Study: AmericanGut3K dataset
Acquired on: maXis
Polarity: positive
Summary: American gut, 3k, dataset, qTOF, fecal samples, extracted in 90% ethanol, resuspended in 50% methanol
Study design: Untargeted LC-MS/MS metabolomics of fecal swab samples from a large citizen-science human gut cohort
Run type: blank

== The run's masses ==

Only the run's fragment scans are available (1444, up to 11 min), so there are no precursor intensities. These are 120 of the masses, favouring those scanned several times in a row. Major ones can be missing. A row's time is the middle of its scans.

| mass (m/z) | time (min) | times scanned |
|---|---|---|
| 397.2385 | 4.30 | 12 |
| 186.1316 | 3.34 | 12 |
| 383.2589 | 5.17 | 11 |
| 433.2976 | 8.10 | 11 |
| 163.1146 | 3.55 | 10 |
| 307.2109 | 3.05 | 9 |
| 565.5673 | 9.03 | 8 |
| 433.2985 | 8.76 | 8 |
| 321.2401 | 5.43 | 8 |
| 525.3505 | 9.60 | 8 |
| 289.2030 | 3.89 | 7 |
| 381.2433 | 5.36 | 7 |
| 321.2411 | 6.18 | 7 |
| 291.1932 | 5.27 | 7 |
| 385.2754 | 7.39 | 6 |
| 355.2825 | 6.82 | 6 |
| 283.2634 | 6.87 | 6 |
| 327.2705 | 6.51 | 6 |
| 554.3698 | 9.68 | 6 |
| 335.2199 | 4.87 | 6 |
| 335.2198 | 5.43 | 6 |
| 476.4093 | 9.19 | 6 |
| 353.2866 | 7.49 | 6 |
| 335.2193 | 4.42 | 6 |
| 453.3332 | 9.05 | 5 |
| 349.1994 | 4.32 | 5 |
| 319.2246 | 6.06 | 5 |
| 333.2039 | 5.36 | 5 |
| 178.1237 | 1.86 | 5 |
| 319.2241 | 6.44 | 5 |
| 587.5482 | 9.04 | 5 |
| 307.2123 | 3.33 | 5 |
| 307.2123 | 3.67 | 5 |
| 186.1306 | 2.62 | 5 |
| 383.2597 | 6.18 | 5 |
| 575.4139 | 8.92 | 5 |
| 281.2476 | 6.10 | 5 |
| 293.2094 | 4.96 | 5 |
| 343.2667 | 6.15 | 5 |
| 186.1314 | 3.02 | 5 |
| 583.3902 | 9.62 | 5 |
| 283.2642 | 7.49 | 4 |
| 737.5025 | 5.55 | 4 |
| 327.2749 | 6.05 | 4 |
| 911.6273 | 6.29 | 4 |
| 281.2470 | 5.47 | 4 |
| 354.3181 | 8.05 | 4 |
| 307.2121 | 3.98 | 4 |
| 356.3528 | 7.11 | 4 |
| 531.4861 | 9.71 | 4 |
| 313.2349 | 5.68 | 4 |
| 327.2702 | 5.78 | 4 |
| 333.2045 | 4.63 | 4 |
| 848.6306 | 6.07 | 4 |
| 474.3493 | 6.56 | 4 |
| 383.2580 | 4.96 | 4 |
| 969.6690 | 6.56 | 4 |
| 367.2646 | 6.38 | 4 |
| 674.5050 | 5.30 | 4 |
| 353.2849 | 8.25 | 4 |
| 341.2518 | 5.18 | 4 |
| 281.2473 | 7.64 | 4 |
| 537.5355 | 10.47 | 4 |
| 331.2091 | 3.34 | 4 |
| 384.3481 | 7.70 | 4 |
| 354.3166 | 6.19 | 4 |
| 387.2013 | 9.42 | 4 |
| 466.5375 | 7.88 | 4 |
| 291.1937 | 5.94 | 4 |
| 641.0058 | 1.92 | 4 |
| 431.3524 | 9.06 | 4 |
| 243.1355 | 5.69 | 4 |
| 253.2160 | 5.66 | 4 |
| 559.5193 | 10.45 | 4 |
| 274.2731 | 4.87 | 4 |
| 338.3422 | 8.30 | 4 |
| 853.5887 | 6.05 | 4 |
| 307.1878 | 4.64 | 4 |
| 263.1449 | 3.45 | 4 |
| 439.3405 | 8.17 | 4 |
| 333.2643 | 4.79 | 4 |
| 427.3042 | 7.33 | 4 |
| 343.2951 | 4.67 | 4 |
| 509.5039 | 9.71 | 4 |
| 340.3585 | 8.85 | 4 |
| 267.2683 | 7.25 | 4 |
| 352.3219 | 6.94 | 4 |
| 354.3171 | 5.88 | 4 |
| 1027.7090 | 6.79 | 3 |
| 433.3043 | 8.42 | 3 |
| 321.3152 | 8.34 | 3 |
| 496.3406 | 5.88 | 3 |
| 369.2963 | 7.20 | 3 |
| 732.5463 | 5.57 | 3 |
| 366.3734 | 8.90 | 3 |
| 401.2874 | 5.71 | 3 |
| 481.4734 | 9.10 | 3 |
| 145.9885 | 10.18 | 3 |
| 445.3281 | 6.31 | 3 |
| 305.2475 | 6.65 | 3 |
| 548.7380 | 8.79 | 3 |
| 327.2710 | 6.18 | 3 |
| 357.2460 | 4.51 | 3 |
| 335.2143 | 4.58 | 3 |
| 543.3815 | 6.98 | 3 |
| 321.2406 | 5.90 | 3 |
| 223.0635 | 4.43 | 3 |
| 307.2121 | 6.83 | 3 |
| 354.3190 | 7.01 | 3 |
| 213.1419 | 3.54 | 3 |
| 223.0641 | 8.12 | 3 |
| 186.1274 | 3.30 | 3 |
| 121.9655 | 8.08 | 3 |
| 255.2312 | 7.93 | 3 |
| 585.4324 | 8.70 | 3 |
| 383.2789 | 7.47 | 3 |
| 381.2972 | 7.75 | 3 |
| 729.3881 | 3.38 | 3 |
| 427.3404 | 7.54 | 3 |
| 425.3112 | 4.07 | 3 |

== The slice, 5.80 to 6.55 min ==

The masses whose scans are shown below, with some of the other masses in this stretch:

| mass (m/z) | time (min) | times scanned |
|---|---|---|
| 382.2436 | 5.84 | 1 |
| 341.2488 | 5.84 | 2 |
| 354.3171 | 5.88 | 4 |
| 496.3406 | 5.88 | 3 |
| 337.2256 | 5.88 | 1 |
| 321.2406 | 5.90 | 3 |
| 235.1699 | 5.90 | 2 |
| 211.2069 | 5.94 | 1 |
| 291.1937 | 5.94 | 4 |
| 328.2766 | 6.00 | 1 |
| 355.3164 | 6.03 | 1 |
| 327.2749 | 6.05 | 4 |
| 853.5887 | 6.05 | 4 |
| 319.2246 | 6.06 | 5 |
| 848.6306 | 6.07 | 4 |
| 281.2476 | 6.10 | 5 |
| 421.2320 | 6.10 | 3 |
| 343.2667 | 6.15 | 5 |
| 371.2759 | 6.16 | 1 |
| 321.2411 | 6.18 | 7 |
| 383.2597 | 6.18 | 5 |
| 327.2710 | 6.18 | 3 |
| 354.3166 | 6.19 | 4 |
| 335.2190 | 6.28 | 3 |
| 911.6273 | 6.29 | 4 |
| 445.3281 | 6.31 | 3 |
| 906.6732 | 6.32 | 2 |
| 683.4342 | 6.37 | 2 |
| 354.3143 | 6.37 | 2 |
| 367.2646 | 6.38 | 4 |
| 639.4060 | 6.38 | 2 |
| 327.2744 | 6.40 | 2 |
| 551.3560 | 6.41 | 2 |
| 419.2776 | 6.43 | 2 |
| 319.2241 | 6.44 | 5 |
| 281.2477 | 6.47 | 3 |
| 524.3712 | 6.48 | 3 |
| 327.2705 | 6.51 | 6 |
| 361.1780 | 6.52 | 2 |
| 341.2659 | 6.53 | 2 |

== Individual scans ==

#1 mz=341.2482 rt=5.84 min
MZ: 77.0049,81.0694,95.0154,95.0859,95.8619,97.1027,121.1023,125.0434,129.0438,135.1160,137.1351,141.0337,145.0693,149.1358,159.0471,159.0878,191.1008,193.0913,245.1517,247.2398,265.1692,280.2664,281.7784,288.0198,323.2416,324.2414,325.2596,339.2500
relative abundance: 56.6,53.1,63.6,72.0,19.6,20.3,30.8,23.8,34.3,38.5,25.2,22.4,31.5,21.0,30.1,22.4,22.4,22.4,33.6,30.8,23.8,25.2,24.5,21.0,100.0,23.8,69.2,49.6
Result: Low-mass fragments fit 135.1160 C10H15+, 129.0438 C8H5N2+, 95.0859 C7H11+, 81.0694 C6H9+. Formula: undetermined. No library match.

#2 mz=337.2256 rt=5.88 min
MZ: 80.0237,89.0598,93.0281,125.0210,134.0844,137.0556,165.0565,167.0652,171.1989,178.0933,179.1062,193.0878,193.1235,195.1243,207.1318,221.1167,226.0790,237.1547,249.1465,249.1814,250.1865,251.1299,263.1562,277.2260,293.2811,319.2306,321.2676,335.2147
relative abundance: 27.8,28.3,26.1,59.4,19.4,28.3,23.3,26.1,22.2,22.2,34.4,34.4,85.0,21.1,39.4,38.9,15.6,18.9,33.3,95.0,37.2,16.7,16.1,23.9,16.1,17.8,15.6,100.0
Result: Low-mass fragments fit 89.0598 C4H9O2+, 80.0237 C3H2N3+. Commonly read as 89.0598 (polyethylene glycol unit), though other structures fit. Formula: undetermined. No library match.

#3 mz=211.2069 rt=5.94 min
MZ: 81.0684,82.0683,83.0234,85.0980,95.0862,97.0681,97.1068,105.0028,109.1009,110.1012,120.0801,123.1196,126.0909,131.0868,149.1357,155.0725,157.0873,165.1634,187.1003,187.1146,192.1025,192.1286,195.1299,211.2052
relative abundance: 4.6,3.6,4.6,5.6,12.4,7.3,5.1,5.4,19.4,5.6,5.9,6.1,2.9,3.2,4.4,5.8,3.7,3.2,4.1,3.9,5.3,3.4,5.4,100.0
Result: Low-mass fragments fit 165.1634 C12H21+, 109.1009 C8H13+, 95.0862 C7H11+. Formula: undetermined. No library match.

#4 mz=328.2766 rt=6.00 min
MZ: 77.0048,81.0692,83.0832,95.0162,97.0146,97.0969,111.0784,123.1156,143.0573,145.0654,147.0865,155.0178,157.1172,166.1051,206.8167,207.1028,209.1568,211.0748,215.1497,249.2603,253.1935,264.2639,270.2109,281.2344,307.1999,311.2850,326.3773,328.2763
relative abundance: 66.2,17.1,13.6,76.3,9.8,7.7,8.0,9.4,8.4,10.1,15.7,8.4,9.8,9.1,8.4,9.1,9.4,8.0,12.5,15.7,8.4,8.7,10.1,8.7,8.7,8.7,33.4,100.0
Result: Low-mass fragments fit 81.0692 C6H9+. Formula: undetermined. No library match.

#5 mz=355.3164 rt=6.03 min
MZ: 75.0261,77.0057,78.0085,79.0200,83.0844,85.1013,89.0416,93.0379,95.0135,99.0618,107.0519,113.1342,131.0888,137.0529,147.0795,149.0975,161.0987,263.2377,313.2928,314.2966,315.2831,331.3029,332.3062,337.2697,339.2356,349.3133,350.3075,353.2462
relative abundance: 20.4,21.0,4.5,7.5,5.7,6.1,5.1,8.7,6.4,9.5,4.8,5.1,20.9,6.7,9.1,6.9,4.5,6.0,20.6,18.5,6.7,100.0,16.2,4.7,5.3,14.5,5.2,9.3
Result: Low-mass fragments fit 95.0135 C5H3O2+, 85.1013 C6H13+, 83.0844 C6H11+. Formula: undetermined. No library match.

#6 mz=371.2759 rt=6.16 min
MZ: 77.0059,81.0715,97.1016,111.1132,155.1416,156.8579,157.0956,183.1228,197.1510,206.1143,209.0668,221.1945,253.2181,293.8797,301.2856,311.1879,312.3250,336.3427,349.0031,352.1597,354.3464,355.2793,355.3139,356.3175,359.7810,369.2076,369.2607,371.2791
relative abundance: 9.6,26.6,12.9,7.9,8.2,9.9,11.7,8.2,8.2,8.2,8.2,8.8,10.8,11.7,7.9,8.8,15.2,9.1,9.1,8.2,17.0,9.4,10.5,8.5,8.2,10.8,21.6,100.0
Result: Low-mass fragments fit 97.1016 C7H13+. Formula: undetermined. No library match.

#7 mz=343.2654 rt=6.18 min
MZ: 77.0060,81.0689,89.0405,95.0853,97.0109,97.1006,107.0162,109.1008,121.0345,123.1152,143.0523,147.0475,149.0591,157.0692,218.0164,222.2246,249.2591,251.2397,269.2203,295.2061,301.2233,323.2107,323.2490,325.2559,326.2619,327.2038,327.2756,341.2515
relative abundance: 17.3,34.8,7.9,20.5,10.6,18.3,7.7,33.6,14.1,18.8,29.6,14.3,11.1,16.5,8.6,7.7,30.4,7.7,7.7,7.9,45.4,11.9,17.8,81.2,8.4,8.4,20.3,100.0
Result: Low-mass fragments fit 109.1008 C8H13+, 97.1006 C7H13+, 95.0853 C7H11+, 81.0689 C6H9+. Formula: undetermined. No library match.

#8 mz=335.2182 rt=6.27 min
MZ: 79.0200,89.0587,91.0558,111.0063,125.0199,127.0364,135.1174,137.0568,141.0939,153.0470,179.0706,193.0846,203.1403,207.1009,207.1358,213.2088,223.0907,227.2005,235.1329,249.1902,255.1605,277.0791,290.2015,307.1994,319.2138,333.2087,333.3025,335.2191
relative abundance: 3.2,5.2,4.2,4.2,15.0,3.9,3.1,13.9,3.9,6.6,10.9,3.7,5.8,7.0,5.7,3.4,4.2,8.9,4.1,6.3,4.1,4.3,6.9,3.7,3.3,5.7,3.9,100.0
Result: Tentative composition C18H32NaO4+. This scan alone may not settle the call.

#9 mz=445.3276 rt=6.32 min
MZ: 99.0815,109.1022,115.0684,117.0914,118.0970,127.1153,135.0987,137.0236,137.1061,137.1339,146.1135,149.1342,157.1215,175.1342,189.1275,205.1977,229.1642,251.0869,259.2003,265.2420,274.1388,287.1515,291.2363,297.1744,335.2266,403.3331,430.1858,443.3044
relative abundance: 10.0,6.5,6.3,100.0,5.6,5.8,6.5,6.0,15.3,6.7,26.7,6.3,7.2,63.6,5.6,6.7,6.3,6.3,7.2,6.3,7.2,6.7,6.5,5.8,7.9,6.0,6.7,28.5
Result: C23H45N2O6+; most likely C23H44N2O6 as [M+H]+. No structure assigned. This scan alone may not settle the call.
Candidates for C23H44N2O6 [M+H]+, with the chance of each: CCCCCCCCCCCCCCCC(O)CC(=O)NCC(=O)NC(CO)C(=O)O (in silico) (10%) | none of these (90%)
Fragment ions: 259.2003 = C13H27N2O3+ | 189.1275 = C13H17O+ | 175.1342 = C12H17N+• | 157.1215 = C9H17O2+ | 137.1061 = C8H13N2+ | 137.0236 = C7H5O3+ | 117.0914 = C6H13O2+

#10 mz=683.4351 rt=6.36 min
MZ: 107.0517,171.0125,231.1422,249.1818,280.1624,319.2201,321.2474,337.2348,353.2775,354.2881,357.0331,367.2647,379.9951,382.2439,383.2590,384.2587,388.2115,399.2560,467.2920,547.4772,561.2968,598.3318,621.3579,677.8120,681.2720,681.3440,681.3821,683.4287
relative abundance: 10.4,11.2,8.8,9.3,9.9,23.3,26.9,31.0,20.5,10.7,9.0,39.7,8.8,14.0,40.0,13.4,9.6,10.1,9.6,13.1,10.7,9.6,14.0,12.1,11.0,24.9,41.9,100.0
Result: Tentative composition C35H64NaO11+. Another ion of the same compound would help confirm this.

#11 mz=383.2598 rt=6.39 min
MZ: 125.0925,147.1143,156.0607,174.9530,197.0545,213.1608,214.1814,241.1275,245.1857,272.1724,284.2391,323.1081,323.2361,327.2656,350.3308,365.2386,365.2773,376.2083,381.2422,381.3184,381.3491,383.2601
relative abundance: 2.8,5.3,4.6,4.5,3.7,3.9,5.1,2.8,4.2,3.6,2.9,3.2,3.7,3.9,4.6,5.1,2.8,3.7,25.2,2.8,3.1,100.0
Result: Tentative composition C25H35O3+. May be an in-source fragment.

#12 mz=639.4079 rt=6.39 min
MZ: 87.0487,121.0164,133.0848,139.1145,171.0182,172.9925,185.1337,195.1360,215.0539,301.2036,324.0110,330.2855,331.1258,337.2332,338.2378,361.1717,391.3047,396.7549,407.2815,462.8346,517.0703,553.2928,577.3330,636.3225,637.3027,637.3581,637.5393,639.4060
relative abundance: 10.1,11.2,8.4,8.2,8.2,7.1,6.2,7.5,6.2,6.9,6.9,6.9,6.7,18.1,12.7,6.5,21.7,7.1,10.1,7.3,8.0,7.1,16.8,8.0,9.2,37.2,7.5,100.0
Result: Tentative composition C33H60NaO10+. This scan alone may not settle the call.

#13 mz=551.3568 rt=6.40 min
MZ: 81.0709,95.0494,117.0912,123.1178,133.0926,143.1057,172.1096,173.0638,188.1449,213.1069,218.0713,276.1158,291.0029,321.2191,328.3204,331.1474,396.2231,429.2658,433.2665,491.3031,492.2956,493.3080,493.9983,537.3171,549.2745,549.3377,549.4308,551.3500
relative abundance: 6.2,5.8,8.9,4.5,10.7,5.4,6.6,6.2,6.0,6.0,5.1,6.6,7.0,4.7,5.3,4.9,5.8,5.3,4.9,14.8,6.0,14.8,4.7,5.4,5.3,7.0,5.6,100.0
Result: Low-mass fragments fit 117.0912 C6H13O2+, 95.0494 C6H7O+. Formula: undetermined. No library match.

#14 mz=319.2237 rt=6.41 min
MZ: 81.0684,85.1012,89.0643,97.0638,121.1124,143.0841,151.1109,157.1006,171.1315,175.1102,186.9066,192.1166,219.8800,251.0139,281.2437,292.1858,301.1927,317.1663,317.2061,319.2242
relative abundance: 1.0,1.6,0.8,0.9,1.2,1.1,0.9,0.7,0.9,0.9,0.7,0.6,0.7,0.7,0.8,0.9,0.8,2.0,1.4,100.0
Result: Tentative composition C18H32NaO3+. Another ion of the same compound would help confirm this.

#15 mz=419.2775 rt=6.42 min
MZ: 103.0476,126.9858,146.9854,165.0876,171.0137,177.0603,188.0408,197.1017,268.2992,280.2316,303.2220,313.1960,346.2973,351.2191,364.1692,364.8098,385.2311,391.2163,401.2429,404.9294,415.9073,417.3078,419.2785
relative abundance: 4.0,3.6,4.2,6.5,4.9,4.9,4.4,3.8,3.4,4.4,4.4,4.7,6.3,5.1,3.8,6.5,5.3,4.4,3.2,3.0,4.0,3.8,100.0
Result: Tentative composition C25H39O5+. This scan alone may not settle the call.

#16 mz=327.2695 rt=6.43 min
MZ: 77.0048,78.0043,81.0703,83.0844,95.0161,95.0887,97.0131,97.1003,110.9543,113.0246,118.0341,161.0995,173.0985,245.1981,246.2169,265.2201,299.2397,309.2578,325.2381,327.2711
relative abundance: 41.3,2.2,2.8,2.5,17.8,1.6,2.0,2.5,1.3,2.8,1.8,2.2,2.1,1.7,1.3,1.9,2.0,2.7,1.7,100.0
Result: Low-mass fragments fit 97.1003 C7H13+, 83.0844 C6H11+, 81.0703 C6H9+. Formula: undetermined. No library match.

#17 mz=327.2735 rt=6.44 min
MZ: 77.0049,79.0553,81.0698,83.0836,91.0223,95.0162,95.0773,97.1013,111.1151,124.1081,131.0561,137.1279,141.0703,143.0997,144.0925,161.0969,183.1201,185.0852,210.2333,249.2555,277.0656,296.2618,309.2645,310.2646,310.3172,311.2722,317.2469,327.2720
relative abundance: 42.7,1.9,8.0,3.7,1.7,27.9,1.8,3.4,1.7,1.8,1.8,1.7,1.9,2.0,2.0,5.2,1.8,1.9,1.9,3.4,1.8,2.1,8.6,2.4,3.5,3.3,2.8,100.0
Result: Low-mass fragments fit 97.1013 C7H13+, 81.0698 C6H9+. Formula: undetermined. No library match.

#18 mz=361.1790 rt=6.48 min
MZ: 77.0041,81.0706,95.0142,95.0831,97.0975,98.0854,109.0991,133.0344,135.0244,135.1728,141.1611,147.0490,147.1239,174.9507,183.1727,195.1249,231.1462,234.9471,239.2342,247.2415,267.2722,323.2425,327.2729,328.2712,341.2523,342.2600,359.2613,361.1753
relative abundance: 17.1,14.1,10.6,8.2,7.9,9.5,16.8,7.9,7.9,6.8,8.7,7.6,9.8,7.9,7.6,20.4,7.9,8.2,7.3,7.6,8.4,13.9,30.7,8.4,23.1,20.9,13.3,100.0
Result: Low-mass fragments fit 147.1239 C5H15N4O+, 81.0706 C6H9+. Formula: undetermined. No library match.

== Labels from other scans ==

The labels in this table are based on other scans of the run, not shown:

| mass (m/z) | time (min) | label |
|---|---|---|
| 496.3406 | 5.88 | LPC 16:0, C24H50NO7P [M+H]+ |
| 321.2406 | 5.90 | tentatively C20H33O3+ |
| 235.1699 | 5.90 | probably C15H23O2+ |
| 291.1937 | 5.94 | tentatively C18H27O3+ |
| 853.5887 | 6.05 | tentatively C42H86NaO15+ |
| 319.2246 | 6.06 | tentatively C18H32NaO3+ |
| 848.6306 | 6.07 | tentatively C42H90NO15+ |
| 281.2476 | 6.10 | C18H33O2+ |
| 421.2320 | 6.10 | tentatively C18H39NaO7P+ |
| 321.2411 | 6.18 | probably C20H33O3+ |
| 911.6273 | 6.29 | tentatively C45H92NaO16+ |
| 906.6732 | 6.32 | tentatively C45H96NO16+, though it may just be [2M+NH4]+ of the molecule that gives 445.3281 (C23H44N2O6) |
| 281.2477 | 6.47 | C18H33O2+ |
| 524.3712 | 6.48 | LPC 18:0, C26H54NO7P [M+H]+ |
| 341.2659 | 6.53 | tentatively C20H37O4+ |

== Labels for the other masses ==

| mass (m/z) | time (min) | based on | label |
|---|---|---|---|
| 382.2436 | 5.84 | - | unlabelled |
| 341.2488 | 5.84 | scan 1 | unlabelled |
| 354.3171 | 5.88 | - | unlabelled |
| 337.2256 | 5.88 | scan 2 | unlabelled |
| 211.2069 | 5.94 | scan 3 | unlabelled |
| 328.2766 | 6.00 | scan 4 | unlabelled |
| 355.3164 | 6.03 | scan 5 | unlabelled |
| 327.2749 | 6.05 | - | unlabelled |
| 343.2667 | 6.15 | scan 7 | unlabelled |
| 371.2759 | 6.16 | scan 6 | unlabelled |
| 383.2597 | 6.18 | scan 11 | tentatively C25H35O3+ |
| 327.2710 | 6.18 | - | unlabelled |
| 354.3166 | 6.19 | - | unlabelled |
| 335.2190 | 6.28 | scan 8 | tentatively C18H32NaO4+ |
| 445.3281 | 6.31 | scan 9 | probably C23H44N2O6 [M+H]+ |
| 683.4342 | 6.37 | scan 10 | tentatively C35H64NaO11+, in a PEG-type series, so probably a contaminant |
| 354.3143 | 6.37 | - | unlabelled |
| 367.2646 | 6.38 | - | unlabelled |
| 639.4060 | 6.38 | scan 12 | tentatively C33H60NaO10+, in a PEG-type series, so probably a contaminant |
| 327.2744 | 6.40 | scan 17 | unlabelled |
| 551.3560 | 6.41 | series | probably an ethoxylated polymer, one of a series 44.026 Da apart in neutral mass |
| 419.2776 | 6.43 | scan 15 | tentatively C25H39O5+, in a PEG-type series, so probably a contaminant |
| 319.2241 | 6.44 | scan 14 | tentatively C18H32NaO3+ |
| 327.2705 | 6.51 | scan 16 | unlabelled |
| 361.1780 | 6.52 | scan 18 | unlabelled |